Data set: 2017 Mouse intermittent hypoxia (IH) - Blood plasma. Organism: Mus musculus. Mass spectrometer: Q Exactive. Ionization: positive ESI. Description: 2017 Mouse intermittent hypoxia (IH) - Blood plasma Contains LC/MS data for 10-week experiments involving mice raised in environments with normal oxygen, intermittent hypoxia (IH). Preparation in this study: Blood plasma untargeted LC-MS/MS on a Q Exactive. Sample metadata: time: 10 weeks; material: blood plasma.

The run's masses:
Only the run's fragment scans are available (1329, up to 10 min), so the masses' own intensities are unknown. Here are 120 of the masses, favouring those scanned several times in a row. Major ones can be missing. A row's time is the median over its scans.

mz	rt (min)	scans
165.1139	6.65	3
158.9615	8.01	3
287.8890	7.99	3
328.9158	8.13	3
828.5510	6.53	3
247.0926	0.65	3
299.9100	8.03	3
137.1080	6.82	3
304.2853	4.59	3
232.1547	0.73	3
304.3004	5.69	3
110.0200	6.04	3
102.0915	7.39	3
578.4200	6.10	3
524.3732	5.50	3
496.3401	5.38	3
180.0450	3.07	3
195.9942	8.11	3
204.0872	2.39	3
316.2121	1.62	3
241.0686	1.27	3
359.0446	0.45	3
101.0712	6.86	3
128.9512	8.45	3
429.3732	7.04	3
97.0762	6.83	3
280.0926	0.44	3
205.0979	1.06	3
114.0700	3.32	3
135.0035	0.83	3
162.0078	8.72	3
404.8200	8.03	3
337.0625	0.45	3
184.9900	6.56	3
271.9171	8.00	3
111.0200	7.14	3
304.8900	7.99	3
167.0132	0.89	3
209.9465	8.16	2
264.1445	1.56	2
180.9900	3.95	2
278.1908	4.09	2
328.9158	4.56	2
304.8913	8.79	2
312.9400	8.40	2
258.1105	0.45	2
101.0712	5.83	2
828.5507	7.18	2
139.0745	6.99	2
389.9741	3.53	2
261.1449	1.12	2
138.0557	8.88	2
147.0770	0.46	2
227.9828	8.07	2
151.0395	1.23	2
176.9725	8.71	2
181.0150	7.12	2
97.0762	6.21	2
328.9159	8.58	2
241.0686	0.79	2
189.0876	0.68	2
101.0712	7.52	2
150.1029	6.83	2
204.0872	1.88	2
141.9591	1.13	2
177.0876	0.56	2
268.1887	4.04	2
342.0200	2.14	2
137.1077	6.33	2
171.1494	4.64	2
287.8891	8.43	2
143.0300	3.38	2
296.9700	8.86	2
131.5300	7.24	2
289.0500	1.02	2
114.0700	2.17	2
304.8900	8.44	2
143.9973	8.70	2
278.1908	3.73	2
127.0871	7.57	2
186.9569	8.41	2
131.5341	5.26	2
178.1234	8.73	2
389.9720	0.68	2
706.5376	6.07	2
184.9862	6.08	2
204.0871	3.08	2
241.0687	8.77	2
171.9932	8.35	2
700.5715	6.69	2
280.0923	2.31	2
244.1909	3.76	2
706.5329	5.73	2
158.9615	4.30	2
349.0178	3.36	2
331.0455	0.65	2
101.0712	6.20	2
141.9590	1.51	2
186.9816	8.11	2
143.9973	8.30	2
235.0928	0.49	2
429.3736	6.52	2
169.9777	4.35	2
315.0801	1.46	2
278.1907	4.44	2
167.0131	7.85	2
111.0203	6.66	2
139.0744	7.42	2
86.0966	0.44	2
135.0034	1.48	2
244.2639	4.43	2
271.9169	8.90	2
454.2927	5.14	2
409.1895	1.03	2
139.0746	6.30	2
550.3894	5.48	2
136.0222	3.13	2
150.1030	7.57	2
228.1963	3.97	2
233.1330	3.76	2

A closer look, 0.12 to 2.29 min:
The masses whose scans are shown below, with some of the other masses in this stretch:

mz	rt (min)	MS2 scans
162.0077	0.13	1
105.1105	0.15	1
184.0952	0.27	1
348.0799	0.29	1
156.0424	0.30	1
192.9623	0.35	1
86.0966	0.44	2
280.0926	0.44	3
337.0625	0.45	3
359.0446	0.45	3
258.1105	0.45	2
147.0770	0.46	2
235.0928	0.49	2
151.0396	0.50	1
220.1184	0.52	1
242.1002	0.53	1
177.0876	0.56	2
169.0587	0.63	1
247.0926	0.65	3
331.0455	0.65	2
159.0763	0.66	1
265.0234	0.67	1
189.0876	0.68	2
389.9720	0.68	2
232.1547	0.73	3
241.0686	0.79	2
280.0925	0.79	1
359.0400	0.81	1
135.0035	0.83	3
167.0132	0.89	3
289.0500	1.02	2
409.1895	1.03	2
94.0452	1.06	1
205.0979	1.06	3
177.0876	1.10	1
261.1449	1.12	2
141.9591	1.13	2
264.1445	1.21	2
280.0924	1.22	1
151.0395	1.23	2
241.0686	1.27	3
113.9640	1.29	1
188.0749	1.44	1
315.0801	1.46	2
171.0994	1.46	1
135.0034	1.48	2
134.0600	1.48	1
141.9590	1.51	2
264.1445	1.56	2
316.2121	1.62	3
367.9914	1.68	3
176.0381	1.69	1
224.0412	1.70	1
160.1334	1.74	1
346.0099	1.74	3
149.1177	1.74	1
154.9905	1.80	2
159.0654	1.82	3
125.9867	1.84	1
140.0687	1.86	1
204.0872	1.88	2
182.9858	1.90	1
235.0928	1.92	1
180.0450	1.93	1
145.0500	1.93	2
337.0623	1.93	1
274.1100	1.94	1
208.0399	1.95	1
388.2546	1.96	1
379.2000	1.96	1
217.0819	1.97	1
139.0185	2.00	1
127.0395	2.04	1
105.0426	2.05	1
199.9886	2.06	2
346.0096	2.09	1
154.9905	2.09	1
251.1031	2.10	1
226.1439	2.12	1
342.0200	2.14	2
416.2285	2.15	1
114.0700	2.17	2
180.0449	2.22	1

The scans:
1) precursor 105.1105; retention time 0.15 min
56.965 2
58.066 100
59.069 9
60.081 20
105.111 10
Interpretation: Likely Choline, C[N+](C)(C)CCO (C5H14NO, [M]+). Estimated probability 0.86. Likely class: Organonitrogen compounds. The selected precursor is its M+1 isotope peak.

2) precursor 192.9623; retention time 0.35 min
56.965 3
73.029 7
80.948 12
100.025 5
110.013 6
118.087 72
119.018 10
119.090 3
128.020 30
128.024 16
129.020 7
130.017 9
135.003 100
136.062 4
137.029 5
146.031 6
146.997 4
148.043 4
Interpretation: Formula: undetermined. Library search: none.

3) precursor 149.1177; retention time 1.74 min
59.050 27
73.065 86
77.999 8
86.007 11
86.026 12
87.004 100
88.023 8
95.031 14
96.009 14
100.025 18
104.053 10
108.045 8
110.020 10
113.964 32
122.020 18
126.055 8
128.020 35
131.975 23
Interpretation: C7H17O3+; most likely C7H16O3 as [M+H]+. No structure assigned. Some main peaks are unassigned, so the spectrum may be mixed.

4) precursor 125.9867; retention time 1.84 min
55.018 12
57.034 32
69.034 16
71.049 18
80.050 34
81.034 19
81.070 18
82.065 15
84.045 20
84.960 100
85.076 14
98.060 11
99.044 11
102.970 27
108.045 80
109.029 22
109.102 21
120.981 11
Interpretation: Formula: undetermined. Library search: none.

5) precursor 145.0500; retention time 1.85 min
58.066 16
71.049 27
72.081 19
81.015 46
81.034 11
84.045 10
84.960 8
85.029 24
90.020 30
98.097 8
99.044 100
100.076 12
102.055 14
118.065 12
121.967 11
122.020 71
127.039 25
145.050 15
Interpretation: Composition C6H9O4+; not identified further. Some main peaks are unassigned, so the spectrum may be mixed.

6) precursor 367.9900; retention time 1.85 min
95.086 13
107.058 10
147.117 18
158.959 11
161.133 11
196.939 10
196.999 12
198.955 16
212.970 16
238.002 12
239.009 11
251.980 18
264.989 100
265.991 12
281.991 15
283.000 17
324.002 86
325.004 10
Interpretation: Likely metal adduct ion. This scan alone may not settle the call. Estimated probability 0.67.

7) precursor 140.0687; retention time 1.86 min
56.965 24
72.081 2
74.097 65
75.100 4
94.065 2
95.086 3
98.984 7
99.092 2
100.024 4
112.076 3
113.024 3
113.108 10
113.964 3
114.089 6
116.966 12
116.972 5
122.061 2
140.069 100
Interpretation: Best ion formula, uncertain: C5H11NNaO2+. This ion alone may not settle the call. Some main peaks are unassigned, so the spectrum may be mixed.

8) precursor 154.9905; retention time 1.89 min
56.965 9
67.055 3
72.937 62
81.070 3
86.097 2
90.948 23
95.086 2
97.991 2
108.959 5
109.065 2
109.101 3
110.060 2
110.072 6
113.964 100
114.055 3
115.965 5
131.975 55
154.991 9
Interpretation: Likely inorganic or metal-containing ion. Estimated probability 0.80.

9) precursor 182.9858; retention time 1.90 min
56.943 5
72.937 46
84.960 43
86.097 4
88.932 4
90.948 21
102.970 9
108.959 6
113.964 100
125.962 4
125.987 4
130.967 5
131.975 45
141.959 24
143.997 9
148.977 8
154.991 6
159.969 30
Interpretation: Likely inorganic or metal-containing ion. Estimated probability 0.80.

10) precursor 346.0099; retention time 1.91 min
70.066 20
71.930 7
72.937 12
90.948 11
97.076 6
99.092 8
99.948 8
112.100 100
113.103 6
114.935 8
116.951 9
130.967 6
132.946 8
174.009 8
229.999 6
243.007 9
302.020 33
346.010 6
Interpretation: Likely iron adduct ion: FeC10H14N2O8+. Estimated probability 0.67.

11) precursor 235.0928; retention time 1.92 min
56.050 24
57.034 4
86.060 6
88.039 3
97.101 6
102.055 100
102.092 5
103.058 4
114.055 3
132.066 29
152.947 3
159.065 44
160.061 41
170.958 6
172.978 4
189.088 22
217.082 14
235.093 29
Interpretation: [M+H]+ of C8H14N2O6; best candidate, uncertain: Ethylenediaminetriacetic acid, O=C(O)CNCCN(CC(=O)O)CC(=O)O. Estimated probability 0.54. Likely class: Carboxylic acids and derivatives.
Candidates for C8H14N2O6 [M+H]+, with the chance of each: Ethylenediaminetriacetic acid, O=C(O)CNCCN(CC(=O)O)CC(=O)O: 0.54; not listed: 0.46
Peak assignments: 56.050 C3H6N+; 57.034 C3H5O+; 86.060 C4H8NO+; 97.101 C7H13+; 102.055 C4H8NO2+; 102.092 C5H12NO+; 132.066 C5H10NO3+; 159.065 C7H11O4+ loss of CH4N2O2; 160.061 C6H10NO4+ loss of C2H5NO2; 189.088 C7H13N2O4+ loss of CH2O2; 217.082 C8H13N2O5+ loss of H2O; 235.093 precursor

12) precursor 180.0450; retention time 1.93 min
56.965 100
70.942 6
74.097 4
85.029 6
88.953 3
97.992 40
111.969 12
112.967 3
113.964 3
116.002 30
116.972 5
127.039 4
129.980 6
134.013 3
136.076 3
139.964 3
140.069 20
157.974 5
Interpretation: Likely calcium adduct ion: CaC6H10N3O+. Estimated probability 0.52.

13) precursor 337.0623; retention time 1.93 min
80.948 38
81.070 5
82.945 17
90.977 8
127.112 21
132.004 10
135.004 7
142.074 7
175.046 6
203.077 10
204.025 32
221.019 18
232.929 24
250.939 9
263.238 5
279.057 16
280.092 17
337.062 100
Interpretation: By mass alone: 127.112 C8H15O+, 81.070 C6H9+. Formula: undetermined. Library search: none.

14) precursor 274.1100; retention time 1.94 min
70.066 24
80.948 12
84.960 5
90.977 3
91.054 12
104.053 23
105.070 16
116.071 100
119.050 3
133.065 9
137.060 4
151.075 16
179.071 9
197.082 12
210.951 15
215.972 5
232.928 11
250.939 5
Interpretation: Best ion formula, uncertain: C12H20NO4S+. This scan alone may not settle the call. Estimated probability 0.69.
Peak assignments: 70.066 C4H8N+; 91.054 C7H7+; 104.053 C4H10NS+; 105.070 C8H9+; 116.071 C5H10NO2+; 133.065 C9H9O+; 151.075 C9H11O2+; 179.071 C10H11O3+; 197.082 C10H13O4+ loss of C2H7NS

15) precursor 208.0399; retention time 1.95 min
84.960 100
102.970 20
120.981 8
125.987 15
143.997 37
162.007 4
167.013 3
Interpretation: Likely calcium adduct ion: CaC7H10N3O2+. Estimated probability 0.80.

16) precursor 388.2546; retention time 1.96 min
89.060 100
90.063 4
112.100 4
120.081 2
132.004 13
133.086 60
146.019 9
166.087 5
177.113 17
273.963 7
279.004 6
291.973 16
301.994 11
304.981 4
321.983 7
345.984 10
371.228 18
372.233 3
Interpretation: Likely Octaethylene glycol, OCCOCCOCCOCCOCCOCCOCCOCCO (C16H34O9, [M+NH4]+). Estimated probability 0.88. Likely class: Organooxygen compounds.
Candidates for C16H34O9 [M+NH4]+, with the chance of each: Octaethylene glycol, OCCOCCOCCOCCOCCOCCOCCOCCO: 0.88; not listed: 0.12
Peak assignments: 89.060 C4H9O2+; 133.086 C6H13O3+; 166.087 C9H12NO2+; 177.113 C8H17O4+; 371.228 C16H35O9+ loss of NH3

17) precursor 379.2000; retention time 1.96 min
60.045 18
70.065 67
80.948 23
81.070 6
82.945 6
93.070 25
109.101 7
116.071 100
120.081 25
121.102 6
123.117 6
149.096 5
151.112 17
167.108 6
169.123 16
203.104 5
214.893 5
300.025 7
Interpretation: By mass alone: 123.117 C9H15+, 121.102 C9H13+, 120.081 C8H10N+, 116.071 C5H10NO2+, 109.101 C8H13+, 93.070 C7H9+, 81.070 C6H9+, 70.065 C4H8N+, 60.045 C2H6NO+. Formula: undetermined. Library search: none.

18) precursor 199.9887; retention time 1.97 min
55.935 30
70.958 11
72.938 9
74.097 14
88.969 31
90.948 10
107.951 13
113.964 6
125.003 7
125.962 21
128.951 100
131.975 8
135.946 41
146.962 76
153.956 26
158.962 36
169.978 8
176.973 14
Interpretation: Likely inorganic or metal-containing ion. Estimated probability 0.80.

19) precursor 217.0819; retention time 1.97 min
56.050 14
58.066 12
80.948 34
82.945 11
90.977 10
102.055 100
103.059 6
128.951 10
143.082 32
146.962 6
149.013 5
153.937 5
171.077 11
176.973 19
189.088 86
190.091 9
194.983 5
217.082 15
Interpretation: Appears at about the same time as scan 11, and the two masses fit one molecule, C8H14N2O6, as [M+H]+ there and [M+H-H2O]+ here. That would make the ion C8H13N2O5+.
Candidates, with the chance of each: 2-[4-(carboxymethyl)-3-oxopiperazin-1-yl]acetic acid, O=C(O)CN1CCN(CC(=O)O)C(=O)C1 as [M+H]+: 0.19; Ethylenediaminetriacetic acid, O=C(O)CNCCN(CC(=O)O)CC(=O)O as [M+H-H2O]+: 0.07; not listed: 0.74
Peak assignments: 56.050 C3H6N+; 58.066 C3H8N+; 102.055 C4H8NO2+; 143.082 C6H11N2O2+ loss of C2H2O3; 171.077 C7H11N2O3+ loss of CH2O2; 189.088 C7H13N2O4+ loss of CO; 217.082 precursor

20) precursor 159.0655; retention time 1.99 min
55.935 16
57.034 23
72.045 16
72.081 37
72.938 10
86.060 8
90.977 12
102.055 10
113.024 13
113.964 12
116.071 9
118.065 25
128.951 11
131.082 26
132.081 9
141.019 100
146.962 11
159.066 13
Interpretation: Composition C7H11O4+; not identified further. May be an in-source fragment. Some main peaks are unassigned, so the spectrum may be mixed.

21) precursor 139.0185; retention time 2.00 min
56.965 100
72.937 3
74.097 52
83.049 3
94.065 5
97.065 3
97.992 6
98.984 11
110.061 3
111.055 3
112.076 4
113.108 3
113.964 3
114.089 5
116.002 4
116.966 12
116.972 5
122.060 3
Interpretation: Likely calcium adduct ion: CaC4H7N2O+. Estimated probability 0.55.

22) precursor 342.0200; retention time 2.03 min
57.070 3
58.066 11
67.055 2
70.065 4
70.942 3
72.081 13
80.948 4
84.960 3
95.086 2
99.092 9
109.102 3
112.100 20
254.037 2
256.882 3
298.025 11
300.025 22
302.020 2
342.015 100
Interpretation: By mass alone: 109.102 C8H13+, 99.092 C5H11N2+, 95.086 C7H11+, 72.081 C4H10N+, 70.065 C4H8N+, 67.055 C5H7+, 58.066 C3H8N+, 57.070 C4H9+. Formula: undetermined. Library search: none.

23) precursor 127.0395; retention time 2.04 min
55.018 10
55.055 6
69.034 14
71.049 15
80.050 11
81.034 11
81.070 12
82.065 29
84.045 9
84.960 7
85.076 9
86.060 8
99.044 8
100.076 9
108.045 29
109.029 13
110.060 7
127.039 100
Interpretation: Precursor loses H2O to 109.029, CO to 99.044, CH2O2 to 81.034. By mass alone: 71.049 C4H7O+, 69.034 C4H5O+, 55.055 C4H7+, 55.018 C3H3O+. Formula: undetermined. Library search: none.

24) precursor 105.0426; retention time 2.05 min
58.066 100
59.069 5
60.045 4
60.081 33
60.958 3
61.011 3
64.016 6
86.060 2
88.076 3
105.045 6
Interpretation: Composition C4H6N2Na+; not identified further. This ion alone may not settle the call.

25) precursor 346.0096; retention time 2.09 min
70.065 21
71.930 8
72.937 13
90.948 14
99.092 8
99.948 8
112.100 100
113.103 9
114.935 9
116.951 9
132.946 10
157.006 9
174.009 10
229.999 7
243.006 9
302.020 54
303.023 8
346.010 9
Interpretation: Likely iron adduct ion: FeC10H14N2O8+. Estimated probability 0.67.

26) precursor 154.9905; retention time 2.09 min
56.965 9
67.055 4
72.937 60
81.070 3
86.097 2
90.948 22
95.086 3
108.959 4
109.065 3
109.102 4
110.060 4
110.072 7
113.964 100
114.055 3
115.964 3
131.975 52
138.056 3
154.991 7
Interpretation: Likely inorganic or metal-containing ion. Estimated probability 0.80.

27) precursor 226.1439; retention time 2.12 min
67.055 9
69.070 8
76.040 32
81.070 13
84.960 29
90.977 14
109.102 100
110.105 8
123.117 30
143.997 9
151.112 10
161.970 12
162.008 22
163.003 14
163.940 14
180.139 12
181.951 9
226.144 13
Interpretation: C12H20NO3+; most likely C12H19NO3 as [M+H]+. No structure assigned. Estimated probability 0.74. Likely class: Carboxylic acids and derivatives.
Peak assignments: 67.055 C5H7+; 69.070 C5H9+; 76.040 C2H6NO2+; 81.070 C6H9+; 109.102 C8H13+; 123.117 C9H15+; 151.112 C10H15O+ loss of C2H5NO2; 180.139 C11H18NO+ loss of CH2O2; 226.144 precursor

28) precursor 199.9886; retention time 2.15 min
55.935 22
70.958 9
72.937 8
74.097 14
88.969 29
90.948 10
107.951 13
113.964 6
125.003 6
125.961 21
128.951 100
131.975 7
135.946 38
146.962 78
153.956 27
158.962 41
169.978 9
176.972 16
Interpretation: Likely inorganic or metal-containing ion. Estimated probability 0.80.

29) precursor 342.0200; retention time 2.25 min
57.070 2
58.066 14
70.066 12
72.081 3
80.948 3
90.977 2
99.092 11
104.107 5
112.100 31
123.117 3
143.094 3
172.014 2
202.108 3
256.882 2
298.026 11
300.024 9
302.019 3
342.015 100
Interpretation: By mass alone: 123.117 C9H15+, 104.107 C5H14NO+, 99.092 C5H11N2+, 72.081 C4H10N+, 70.066 C4H8N+, 58.066 C3H8N+, 57.070 C4H9+. Formula: undetermined. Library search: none.

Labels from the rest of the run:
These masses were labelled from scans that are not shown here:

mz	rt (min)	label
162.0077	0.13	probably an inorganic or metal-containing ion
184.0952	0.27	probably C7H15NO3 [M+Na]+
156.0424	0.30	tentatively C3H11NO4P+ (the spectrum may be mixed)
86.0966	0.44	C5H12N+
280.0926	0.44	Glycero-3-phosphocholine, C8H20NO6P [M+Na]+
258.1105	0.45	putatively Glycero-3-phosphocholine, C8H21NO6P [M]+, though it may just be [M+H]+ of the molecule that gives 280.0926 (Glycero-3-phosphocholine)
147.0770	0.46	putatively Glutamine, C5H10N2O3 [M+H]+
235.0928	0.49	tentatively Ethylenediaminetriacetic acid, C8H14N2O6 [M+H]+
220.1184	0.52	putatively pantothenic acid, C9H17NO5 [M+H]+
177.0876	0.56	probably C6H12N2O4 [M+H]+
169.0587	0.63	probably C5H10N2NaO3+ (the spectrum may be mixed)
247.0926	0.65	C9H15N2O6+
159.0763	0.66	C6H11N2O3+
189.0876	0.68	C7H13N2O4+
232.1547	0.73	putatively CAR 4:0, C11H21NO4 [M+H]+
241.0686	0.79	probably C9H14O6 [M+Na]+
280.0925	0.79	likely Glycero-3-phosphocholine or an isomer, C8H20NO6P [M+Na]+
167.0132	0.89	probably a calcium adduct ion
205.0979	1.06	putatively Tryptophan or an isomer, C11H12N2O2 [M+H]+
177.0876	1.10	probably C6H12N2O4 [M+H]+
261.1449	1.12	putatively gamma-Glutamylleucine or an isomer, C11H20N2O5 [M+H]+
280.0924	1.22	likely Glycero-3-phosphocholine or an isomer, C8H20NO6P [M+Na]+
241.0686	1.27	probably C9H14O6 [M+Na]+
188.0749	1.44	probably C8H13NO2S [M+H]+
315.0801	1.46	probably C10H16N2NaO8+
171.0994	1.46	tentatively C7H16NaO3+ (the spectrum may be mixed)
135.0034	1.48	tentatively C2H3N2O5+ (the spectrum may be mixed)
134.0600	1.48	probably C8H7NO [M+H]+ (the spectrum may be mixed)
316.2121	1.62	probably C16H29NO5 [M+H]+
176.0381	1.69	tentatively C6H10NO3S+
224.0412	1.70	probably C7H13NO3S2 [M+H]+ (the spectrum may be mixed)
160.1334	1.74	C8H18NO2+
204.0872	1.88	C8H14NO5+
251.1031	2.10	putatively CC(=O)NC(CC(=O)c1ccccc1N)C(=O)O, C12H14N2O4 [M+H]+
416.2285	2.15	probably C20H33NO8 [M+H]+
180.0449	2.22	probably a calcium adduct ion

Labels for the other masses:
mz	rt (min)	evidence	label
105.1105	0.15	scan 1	perhaps an isotope peak of C5H14NO+
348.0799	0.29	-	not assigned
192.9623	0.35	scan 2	not assigned
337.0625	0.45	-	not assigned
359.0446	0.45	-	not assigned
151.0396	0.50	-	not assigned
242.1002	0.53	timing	probably [M+Na]+ of the molecule that gives 220.1184 (putatively pantothenic acid)
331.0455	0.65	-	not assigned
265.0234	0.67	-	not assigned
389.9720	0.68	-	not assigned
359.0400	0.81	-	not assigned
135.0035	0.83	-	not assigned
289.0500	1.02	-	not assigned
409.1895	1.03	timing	probably [2M+H]+ of the molecule that gives 205.0979 (putatively Tryptophan or an isomer)
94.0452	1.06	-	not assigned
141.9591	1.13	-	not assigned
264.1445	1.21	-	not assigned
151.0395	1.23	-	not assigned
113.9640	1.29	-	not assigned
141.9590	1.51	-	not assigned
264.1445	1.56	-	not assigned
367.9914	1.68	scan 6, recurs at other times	probably a metal adduct ion (perhaps background, or a peak's tail)
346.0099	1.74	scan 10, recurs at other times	probably an iron adduct ion (perhaps background, or a peak's tail)
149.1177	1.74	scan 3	probably C7H16O3 [M+H]+ (the spectrum may be mixed)
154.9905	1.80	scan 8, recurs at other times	probably an inorganic or metal-containing ion (perhaps background, or a peak's tail)
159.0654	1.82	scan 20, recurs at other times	probably C7H11O4+ (the spectrum may be mixed) (perhaps background, or a peak's tail)
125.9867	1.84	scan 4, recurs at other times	not assigned (perhaps background, or a peak's tail)
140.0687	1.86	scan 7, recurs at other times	tentatively C5H11NNaO2+ (the spectrum may be mixed) (perhaps background, or a peak's tail)
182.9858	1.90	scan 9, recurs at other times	probably an inorganic or metal-containing ion (perhaps background, or a peak's tail)
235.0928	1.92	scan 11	tentatively Ethylenediaminetriacetic acid, C8H14N2O6 [M+H]+
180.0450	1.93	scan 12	probably a calcium adduct ion
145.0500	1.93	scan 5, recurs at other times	probably C6H9O4+ (the spectrum may be mixed) (perhaps background, or a peak's tail)
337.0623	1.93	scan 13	not assigned
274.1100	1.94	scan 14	tentatively C12H20NO4S+
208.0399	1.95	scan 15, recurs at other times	probably a calcium adduct ion (perhaps background, or a peak's tail)
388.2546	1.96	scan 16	likely Octaethylene glycol, C16H34O9 [M+NH4]+, usually a lab contaminant
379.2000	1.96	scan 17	not assigned
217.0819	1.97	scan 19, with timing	probably [M+H-H2O]+ of the molecule that gives 235.0928 (tentatively Ethylenediaminetriacetic acid)
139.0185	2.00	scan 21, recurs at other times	probably a calcium adduct ion (perhaps background, or a peak's tail)
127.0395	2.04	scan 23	not assigned
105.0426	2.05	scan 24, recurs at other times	probably C4H6N2Na+ (perhaps background, or a peak's tail)
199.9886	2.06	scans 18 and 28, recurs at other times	probably an inorganic or metal-containing ion (perhaps background, or a peak's tail)
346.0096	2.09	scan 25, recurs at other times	probably an iron adduct ion (perhaps background, or a peak's tail)
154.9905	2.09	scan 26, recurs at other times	probably an inorganic or metal-containing ion (perhaps background, or a peak's tail)
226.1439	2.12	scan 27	probably C12H19NO3 [M+H]+
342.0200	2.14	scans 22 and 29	not assigned
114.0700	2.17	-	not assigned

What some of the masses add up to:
- At 0.52 min, 2 masses probably come from one molecule, putatively pantothenic acid (C9H17NO5): 220.1184 [M+H]+ and 242.1002 [M+Na]+.
- At 1.06 min, 2 masses probably come from one molecule, putatively Tryptophan or an isomer (C11H12N2O2): 205.0979 [M+H]+ and 409.1895 [2M+H]+.
- At 1.92 min, 2 masses probably come from one molecule, tentatively Ethylenediaminetriacetic acid (C8H14N2O6): 235.0928 [M+H]+ and 217.0819 [M+H-H2O]+.